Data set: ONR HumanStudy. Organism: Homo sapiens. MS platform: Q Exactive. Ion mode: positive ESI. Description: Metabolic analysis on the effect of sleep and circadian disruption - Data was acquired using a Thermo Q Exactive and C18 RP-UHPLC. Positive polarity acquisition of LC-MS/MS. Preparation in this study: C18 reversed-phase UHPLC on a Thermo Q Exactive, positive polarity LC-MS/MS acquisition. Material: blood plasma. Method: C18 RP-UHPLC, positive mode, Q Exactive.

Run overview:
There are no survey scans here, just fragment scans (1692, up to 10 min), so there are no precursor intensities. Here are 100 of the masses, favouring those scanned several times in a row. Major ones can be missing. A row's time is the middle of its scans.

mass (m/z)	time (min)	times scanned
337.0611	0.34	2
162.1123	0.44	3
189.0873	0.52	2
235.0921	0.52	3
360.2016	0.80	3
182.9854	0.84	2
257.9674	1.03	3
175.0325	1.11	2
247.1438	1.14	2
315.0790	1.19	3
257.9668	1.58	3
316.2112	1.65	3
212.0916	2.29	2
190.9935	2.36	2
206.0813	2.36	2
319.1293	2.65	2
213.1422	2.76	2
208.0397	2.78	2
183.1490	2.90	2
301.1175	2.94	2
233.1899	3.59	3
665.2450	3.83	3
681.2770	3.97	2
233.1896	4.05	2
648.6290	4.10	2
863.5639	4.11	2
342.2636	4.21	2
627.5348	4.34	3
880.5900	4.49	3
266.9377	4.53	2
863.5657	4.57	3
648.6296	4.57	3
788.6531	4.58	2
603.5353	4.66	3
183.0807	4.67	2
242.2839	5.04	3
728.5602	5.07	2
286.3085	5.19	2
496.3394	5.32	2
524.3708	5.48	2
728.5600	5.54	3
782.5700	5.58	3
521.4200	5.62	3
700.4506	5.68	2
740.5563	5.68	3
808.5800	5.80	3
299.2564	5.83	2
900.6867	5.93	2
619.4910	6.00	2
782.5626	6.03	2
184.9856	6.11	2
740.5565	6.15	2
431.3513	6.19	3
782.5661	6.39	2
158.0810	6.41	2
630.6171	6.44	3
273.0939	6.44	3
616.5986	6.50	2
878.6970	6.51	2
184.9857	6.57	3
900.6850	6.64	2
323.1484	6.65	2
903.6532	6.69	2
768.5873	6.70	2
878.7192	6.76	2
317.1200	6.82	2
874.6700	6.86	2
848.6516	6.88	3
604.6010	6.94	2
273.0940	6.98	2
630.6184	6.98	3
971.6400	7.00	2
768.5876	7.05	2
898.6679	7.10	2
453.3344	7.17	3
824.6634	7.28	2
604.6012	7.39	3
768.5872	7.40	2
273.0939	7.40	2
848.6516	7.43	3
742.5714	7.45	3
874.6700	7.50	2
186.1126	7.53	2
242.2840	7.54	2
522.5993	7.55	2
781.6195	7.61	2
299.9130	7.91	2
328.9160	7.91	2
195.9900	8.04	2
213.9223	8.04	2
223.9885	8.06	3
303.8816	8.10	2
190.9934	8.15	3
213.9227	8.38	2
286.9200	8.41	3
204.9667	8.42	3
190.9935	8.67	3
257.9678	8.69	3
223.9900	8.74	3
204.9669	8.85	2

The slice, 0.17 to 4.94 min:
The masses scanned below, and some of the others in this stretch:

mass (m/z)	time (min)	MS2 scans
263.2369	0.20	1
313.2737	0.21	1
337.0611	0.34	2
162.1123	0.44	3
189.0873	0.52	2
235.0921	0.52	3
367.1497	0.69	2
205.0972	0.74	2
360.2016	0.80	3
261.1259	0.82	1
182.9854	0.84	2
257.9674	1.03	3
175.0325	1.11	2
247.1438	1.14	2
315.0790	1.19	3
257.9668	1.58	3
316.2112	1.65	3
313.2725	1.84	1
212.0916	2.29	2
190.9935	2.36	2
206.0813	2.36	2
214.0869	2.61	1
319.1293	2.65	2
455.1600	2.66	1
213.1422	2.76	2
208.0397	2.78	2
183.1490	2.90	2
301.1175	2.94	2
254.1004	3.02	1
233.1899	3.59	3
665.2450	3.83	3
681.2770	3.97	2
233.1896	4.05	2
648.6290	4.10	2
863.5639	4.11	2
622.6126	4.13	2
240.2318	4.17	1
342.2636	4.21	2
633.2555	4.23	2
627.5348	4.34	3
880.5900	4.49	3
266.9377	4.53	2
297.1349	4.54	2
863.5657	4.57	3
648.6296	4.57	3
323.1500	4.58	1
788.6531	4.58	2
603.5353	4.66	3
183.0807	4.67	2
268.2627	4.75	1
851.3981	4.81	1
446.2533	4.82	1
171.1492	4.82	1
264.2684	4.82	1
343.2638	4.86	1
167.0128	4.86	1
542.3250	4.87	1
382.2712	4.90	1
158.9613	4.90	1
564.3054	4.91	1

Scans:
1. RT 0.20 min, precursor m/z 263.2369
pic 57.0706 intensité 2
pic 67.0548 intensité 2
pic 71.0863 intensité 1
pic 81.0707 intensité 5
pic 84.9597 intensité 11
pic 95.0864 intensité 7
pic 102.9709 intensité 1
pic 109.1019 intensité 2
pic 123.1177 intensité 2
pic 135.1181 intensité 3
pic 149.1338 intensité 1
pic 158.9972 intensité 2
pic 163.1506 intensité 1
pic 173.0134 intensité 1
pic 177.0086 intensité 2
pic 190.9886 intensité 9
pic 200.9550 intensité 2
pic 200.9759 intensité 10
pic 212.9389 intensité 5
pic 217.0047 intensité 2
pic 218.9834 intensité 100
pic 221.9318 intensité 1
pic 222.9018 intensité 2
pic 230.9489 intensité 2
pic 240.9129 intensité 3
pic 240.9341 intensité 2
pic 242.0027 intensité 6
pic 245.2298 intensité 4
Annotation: Best ion formula, uncertain: C18H31O+. Some main peaks are unassigned, so the spectrum may be mixed.

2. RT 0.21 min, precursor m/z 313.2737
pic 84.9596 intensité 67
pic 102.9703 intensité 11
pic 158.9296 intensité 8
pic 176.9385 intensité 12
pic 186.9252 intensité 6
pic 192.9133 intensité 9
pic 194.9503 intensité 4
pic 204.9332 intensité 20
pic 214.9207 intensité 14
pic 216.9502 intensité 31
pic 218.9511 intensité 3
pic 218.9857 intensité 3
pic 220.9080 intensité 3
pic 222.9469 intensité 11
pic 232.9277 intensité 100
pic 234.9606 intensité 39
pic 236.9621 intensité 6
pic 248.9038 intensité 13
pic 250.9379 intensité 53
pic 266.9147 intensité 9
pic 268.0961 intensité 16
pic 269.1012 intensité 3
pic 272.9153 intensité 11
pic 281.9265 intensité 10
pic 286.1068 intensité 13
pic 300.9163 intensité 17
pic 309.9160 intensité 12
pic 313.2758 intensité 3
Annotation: Best ion formula, uncertain: C19H37O3+. This spectrum alone may not be enough to confirm it. Some main peaks are unassigned, so the spectrum may be mixed.

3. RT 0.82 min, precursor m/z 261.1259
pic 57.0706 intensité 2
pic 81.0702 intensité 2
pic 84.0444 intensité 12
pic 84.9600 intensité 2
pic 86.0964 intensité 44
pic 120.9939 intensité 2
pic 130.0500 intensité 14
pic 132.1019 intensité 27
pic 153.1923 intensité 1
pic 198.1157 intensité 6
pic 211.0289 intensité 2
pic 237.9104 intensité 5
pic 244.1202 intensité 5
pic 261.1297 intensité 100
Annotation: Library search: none. Ranked ion formulas (unconfirmed): C11H21N2O3S+ 0.32. Small ions: 130.0500 C5H8NO3+, 86.0964 C5H12N+, 84.0444 C4H6NO+. Possible markers: 86.0964 (leucine or isoleucine immonium), 84.0444 (glutamate or glutamine fragment).

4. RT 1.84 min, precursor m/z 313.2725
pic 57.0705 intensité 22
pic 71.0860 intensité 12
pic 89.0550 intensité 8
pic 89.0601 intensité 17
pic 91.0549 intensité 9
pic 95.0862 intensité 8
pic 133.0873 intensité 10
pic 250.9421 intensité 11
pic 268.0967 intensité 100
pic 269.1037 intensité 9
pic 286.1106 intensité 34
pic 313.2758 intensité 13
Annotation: Best ion formula, uncertain: C19H37O3+. This spectrum alone may not be enough to confirm it. Some main peaks are unassigned, so the spectrum may be mixed.

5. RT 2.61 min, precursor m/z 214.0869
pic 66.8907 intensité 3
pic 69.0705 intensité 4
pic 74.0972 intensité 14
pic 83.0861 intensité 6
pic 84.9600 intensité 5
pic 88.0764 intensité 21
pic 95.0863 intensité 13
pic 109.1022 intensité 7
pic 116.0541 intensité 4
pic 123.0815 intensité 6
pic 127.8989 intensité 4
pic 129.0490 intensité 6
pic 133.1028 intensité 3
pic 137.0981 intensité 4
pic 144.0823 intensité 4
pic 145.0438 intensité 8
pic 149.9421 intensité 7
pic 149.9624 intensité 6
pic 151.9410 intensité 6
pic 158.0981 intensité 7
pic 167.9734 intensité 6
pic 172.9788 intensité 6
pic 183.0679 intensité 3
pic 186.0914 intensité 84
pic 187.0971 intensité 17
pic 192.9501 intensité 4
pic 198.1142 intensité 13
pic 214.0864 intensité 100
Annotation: Best ion formula, uncertain: C13H12NO2+. This ion alone may not settle the call. Confidence 0.61.
Peak assignments:
m/z 214.0864 precursor
m/z 186.0914 C12H12NO+

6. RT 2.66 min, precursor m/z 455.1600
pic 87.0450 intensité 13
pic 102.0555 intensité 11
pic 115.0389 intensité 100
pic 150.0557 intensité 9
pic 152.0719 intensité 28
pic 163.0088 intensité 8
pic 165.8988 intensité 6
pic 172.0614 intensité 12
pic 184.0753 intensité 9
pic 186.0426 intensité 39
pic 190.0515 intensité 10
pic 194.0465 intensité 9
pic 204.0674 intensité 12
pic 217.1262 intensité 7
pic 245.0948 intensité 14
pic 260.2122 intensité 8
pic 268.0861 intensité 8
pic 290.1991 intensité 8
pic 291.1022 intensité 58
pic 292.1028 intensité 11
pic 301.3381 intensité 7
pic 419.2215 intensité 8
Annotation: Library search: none. No formula scored well. Small ions: 115.0389 C5H7O3+, 102.0555 C4H8NO2+, 87.0450 C4H7O2+.

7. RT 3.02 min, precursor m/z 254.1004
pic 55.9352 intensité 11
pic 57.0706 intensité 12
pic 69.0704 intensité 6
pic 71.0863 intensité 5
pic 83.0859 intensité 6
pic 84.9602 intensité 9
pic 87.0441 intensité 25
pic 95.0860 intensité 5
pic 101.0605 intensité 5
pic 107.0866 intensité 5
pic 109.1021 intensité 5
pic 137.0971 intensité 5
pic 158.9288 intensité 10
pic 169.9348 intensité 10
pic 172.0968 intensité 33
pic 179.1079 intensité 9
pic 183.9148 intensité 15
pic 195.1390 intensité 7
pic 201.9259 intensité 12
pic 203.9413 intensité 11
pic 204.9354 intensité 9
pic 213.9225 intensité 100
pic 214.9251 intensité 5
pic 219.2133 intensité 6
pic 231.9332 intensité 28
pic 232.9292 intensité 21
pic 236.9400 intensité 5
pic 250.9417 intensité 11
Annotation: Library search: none. No formula scored well. Small ions: 101.0605 C5H9O2+, 95.0860 C7H11+, 87.0441 C4H7O2+, 83.0859 C6H11+, 71.0863 C5H11+, 69.0704 C5H9+, 57.0706 C4H9+.

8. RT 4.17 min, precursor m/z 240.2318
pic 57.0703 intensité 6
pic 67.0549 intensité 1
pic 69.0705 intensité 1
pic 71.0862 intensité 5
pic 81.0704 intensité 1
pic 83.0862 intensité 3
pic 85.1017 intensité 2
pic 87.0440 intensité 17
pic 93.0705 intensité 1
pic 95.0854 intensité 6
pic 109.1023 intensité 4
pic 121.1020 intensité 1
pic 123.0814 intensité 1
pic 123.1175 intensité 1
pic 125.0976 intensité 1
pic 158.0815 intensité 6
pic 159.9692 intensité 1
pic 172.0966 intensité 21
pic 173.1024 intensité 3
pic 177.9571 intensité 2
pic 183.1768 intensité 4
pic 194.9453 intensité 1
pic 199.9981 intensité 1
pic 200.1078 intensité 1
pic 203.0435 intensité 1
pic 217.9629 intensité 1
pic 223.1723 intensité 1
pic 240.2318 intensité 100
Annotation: Best ion formula, uncertain: C15H30NO+. This scan alone may not settle the call.

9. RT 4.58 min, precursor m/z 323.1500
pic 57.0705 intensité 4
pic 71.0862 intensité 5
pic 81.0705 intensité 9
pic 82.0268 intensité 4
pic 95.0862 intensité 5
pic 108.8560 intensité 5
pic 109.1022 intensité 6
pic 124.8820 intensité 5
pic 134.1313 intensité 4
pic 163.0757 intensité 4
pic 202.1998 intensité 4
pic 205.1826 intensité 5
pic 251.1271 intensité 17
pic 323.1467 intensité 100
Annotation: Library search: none. Ranked ion formulas (unconfirmed): C17H23O6+ 0.22. Small ions: 109.1022 C8H13+, 95.0862 C7H11+, 81.0705 C6H9+, 71.0862 C5H11+, 57.0705 C4H9+.

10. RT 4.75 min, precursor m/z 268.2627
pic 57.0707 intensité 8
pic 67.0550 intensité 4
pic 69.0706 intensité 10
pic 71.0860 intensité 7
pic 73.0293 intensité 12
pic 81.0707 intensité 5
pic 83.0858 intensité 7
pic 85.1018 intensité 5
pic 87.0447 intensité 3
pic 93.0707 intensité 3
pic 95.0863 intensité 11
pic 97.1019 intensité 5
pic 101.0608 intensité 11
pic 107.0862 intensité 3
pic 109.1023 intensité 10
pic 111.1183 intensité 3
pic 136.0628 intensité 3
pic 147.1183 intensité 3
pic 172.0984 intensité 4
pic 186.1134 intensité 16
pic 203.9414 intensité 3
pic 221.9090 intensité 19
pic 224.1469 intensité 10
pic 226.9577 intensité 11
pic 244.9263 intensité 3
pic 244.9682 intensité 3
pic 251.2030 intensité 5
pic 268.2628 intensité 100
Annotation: Best ion formula, uncertain: C17H34NO+. This scan alone may not settle the call.

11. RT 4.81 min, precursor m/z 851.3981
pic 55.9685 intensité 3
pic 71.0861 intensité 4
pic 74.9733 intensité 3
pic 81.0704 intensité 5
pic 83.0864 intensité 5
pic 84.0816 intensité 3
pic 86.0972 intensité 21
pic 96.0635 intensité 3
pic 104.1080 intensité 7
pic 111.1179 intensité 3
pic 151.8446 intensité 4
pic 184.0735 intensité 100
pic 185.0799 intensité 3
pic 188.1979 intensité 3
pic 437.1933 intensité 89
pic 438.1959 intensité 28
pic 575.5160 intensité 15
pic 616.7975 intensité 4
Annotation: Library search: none. No formula scored well. Small ions: 104.1080 C5H14NO+, 86.0972 C5H12N+, 81.0704 C6H9+.

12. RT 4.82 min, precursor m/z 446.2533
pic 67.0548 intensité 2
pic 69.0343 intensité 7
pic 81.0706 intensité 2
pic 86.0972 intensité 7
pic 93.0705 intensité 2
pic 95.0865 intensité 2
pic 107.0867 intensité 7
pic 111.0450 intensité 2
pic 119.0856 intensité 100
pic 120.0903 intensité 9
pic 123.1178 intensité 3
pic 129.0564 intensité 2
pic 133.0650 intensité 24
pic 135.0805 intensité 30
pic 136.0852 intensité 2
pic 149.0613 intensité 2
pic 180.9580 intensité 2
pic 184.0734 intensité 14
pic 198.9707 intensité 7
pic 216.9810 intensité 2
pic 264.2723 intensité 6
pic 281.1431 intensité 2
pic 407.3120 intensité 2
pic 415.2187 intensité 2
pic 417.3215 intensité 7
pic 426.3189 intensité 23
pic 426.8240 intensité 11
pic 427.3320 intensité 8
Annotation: C25H36NO6+; most likely C25H32O6 as [M+NH4]+. No structure assigned. This scan alone may not settle the call. Confidence 0.84.
Peak assignments:
m/z 135.0805 C9H11O+
m/z 133.0650 C9H9O+
m/z 119.0856 C9H11+
m/z 69.0343 C4H5O+
Candidates for C25H32O6 [M+NH4]+, with the chance of each:
0.12 Cc1ccc(C2OC(C(O)CO)C3OC(c4ccc(C)c(C)c4)OC(C)C3O2)cc1C
0.08 Cc1ccc(C2OC3COC(c4ccc(C(C)C)cc4)OC3C(C(O)CO)O2)cc1C
0.05 Cc1ccc(C2OCC3OC(c4ccc(C(C)C)cc4)OC(C(O)CO)C3O2)cc1C
0.75 something else

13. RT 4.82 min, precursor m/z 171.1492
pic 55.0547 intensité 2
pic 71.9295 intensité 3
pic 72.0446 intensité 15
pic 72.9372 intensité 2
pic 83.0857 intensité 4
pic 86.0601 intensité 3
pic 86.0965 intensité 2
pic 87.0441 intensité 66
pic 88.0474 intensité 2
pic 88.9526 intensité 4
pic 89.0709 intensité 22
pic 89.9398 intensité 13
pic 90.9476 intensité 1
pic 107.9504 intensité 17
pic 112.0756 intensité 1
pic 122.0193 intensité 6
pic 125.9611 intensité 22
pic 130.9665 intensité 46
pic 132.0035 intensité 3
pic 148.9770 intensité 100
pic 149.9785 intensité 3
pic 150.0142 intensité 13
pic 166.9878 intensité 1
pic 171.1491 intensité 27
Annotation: Best ion formula, uncertain: C9H19N2O+. Some main peaks are unassigned, so the spectrum may be mixed.

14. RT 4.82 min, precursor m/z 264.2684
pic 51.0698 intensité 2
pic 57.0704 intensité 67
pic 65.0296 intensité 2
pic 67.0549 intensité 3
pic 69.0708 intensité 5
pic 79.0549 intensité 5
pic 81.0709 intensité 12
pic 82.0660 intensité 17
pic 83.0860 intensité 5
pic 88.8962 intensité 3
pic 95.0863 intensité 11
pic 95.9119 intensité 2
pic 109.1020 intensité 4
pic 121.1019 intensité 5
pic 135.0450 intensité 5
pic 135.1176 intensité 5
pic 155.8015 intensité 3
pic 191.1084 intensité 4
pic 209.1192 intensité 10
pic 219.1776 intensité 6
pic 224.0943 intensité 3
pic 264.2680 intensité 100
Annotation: Composition C18H34N+; not identified further. This scan alone may not settle the call. Confidence 0.94.
Peak assignments:
m/z 264.2680 precursor
m/z 135.1176 C10H15+
m/z 121.1019 C9H13+
m/z 109.1020 C8H13+
m/z 95.0863 C7H11+
m/z 83.0860 C6H11+
m/z 82.0660 C5H8N+
m/z 81.0709 C6H9+
m/z 79.0549 C6H7+
m/z 69.0708 C5H9+
m/z 67.0549 C5H7+
m/z 57.0704 C4H9+

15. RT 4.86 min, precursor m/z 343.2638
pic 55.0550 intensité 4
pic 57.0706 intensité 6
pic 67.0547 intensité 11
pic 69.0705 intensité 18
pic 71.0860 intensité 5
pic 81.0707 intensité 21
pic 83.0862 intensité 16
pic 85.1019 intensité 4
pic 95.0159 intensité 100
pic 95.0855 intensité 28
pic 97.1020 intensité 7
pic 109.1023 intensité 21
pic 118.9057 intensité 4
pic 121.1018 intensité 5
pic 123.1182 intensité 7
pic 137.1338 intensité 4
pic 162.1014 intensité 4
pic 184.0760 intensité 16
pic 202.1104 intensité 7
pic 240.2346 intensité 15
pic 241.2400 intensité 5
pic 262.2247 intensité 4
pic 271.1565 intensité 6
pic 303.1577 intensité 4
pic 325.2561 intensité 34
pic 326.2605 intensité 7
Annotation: Best ion formula, uncertain: C20H39O2S+. Confidence 0.62.
Peak assignments:
m/z 325.2561 C20H37OS+
m/z 121.1018 C9H13+
m/z 97.1020 C7H13+
m/z 95.0855 C7H11+
m/z 95.0159 C2H7O2S+
m/z 83.0862 C6H11+
m/z 81.0707 C6H9+
m/z 71.0860 C5H11+
m/z 69.0705 C5H9+
m/z 67.0547 C5H7+
m/z 57.0706 C4H9+
m/z 55.0550 C4H7+
Candidates for C20H38O2S [M+H]+, with the chance of each:
0.16 CCCCCC=CCC=CCCCCCCCCS(=O)CCO (in silico)
0.84 something else

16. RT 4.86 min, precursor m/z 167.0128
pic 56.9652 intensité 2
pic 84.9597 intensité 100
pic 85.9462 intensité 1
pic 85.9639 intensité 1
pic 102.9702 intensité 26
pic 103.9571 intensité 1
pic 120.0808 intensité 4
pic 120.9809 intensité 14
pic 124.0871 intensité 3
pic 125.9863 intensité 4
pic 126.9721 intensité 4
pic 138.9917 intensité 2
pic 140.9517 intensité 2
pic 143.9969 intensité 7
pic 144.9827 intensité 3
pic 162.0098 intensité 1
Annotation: Likely inorganic or metal-containing ion. Confidence 0.80.

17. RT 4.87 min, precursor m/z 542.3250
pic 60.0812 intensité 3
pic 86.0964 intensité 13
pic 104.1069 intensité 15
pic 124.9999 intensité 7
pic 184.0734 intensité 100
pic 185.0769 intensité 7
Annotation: LPC 20:5, C28H48NO7P, [M+H]+; lysophosphatidylcholine by its class-specific fragments.
Peak assignments:
m/z 184.0734 C5H15NO4P+
m/z 124.9999 C2H6O4P+
m/z 104.1069 C5H14NO+
m/z 86.0964 C5H12N+

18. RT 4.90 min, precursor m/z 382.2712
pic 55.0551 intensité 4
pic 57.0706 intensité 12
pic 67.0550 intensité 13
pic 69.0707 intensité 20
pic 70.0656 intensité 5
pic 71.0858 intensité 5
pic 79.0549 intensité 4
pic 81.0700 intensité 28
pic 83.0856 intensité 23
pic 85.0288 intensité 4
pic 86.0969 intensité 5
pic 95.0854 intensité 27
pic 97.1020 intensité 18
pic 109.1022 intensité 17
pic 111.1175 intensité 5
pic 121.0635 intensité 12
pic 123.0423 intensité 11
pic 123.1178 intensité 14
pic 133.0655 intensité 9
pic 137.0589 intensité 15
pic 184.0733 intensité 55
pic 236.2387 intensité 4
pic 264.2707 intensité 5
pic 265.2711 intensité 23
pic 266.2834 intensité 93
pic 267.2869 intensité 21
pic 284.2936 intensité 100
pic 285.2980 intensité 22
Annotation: Tentatively the lipid SPBP 18:0;O2 (C18H40NO5P, [M+H]+). Confidence 0.64.
Peak assignments:
m/z 284.2936 C18H38NO+
m/z 236.2387 C16H30N+
m/z 184.0733 C5H15NO4P+
m/z 137.0589 C8H9O2+
m/z 133.0655 C9H9O+
m/z 123.1178 C9H15+
m/z 111.1175 C8H15+
m/z 109.1022 C8H13+
m/z 97.1020 C7H13+
m/z 95.0854 C7H11+
m/z 86.0969 C5H12N+
m/z 83.0856 C6H11+
m/z 81.0700 C6H9+
m/z 71.0858 C5H11+
m/z 70.0656 C4H8N+
m/z 69.0707 C5H9+
m/z 67.0550 C5H7+
m/z 57.0706 C4H9+
m/z 55.0551 C4H7+

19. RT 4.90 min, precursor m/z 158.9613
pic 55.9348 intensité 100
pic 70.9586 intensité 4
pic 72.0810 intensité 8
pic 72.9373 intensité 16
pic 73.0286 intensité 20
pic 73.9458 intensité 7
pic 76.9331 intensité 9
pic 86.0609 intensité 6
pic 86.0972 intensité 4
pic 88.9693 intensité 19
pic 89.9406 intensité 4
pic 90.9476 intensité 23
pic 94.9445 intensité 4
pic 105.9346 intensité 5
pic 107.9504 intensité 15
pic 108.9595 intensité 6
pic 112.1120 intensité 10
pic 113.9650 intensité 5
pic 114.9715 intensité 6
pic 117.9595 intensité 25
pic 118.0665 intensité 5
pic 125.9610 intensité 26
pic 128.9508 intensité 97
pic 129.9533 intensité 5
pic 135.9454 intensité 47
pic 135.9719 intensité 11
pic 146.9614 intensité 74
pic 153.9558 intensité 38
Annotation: Likely salt cluster ion. Confidence 0.80.

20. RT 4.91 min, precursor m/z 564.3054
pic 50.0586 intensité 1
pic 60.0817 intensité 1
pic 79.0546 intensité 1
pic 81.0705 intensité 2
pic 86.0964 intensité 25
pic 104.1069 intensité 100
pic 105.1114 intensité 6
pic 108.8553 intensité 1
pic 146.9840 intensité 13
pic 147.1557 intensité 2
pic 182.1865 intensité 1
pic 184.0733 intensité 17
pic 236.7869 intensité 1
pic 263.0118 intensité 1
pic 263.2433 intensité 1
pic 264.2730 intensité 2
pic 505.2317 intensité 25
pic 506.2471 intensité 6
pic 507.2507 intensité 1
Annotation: Appears at about the same time as scan 17, and together they fit one molecule, C28H48NO7P, as [M+H]+ there and [M+Na]+ here. Tentatively the lipid LPC 20:5 (C28H48NO7P, [M+Na]+). Confidence 0.53.
Peak assignments:
m/z 505.2317 C25H39NaO7P+
m/z 146.9840 C4H4O4P+
m/z 104.1069 C5H14NO+
m/z 86.0964 C5H12N+

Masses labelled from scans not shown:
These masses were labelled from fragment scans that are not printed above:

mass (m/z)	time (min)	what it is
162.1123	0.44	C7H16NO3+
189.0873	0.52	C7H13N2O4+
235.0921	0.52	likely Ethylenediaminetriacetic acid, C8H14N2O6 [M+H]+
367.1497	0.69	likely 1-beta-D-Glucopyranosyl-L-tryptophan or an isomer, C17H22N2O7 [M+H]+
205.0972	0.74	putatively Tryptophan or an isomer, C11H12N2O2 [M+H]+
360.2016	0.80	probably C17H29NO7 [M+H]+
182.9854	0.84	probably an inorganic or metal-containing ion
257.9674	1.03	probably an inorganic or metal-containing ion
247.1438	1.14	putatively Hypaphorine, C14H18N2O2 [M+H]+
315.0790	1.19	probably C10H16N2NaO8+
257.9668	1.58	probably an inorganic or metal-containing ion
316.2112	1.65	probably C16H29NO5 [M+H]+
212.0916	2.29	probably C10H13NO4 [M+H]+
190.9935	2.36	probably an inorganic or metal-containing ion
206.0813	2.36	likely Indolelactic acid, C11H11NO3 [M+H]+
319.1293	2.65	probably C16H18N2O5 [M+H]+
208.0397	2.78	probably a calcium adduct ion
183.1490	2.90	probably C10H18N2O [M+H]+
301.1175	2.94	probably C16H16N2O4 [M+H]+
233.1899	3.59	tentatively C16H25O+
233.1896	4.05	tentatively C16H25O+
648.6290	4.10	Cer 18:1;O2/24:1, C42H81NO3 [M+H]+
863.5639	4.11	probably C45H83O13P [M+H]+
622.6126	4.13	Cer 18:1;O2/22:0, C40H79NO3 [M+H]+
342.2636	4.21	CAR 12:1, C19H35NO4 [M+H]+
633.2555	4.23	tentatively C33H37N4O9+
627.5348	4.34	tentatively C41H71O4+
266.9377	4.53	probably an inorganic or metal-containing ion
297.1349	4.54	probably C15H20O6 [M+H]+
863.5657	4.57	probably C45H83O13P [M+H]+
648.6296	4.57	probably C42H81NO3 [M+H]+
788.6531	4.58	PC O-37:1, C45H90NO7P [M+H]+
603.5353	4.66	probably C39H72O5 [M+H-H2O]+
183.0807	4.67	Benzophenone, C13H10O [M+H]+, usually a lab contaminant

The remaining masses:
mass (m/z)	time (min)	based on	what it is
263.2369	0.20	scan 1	tentatively C18H31O+ (the spectrum may be mixed)
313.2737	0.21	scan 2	tentatively C19H37O3+ (the spectrum may be mixed)
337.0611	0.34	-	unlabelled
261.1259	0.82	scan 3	unlabelled
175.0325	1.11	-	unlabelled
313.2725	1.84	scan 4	tentatively C19H37O3+ (the spectrum may be mixed)
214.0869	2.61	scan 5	tentatively C13H12NO2+
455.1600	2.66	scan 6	unlabelled
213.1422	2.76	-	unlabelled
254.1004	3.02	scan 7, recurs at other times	unlabelled (perhaps background, or a peak's tail)
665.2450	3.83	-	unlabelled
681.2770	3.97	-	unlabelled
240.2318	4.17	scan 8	tentatively C15H30NO+
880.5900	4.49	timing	probably [M+NH4]+ of the molecule that gives 863.5657 (C45H83O13P)
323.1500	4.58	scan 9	unlabelled
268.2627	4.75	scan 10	tentatively C17H34NO+
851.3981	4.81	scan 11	unlabelled
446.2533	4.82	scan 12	probably C25H32O6 [M+NH4]+
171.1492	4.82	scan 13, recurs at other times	tentatively C9H19N2O+ (the spectrum may be mixed) (perhaps background, or a peak's tail)
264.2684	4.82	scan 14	probably C18H34N+
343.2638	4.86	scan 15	tentatively C20H39O2S+
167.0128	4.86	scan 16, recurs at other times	probably an inorganic or metal-containing ion (perhaps background, or a peak's tail)
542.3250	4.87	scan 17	LPC 20:5, C28H48NO7P [M+H]+
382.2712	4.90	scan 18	tentatively SPBP 18:0;O2, C18H40NO5P [M+H]+
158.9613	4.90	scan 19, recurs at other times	probably a salt cluster ion (perhaps background, or a peak's tail)
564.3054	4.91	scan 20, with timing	probably [M+Na]+ of the molecule that gives 542.3250 (LPC 20:5)

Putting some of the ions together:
- At 4.57 min, 2 masses probably come from one molecule, C45H83O13P: 863.5657 [M+H]+ and 880.5900 [M+NH4]+.
- At 4.87 min, 2 masses probably come from one molecule, LPC 20:5 (C28H48NO7P): 542.3250 [M+H]+ and 564.3054 [M+Na]+.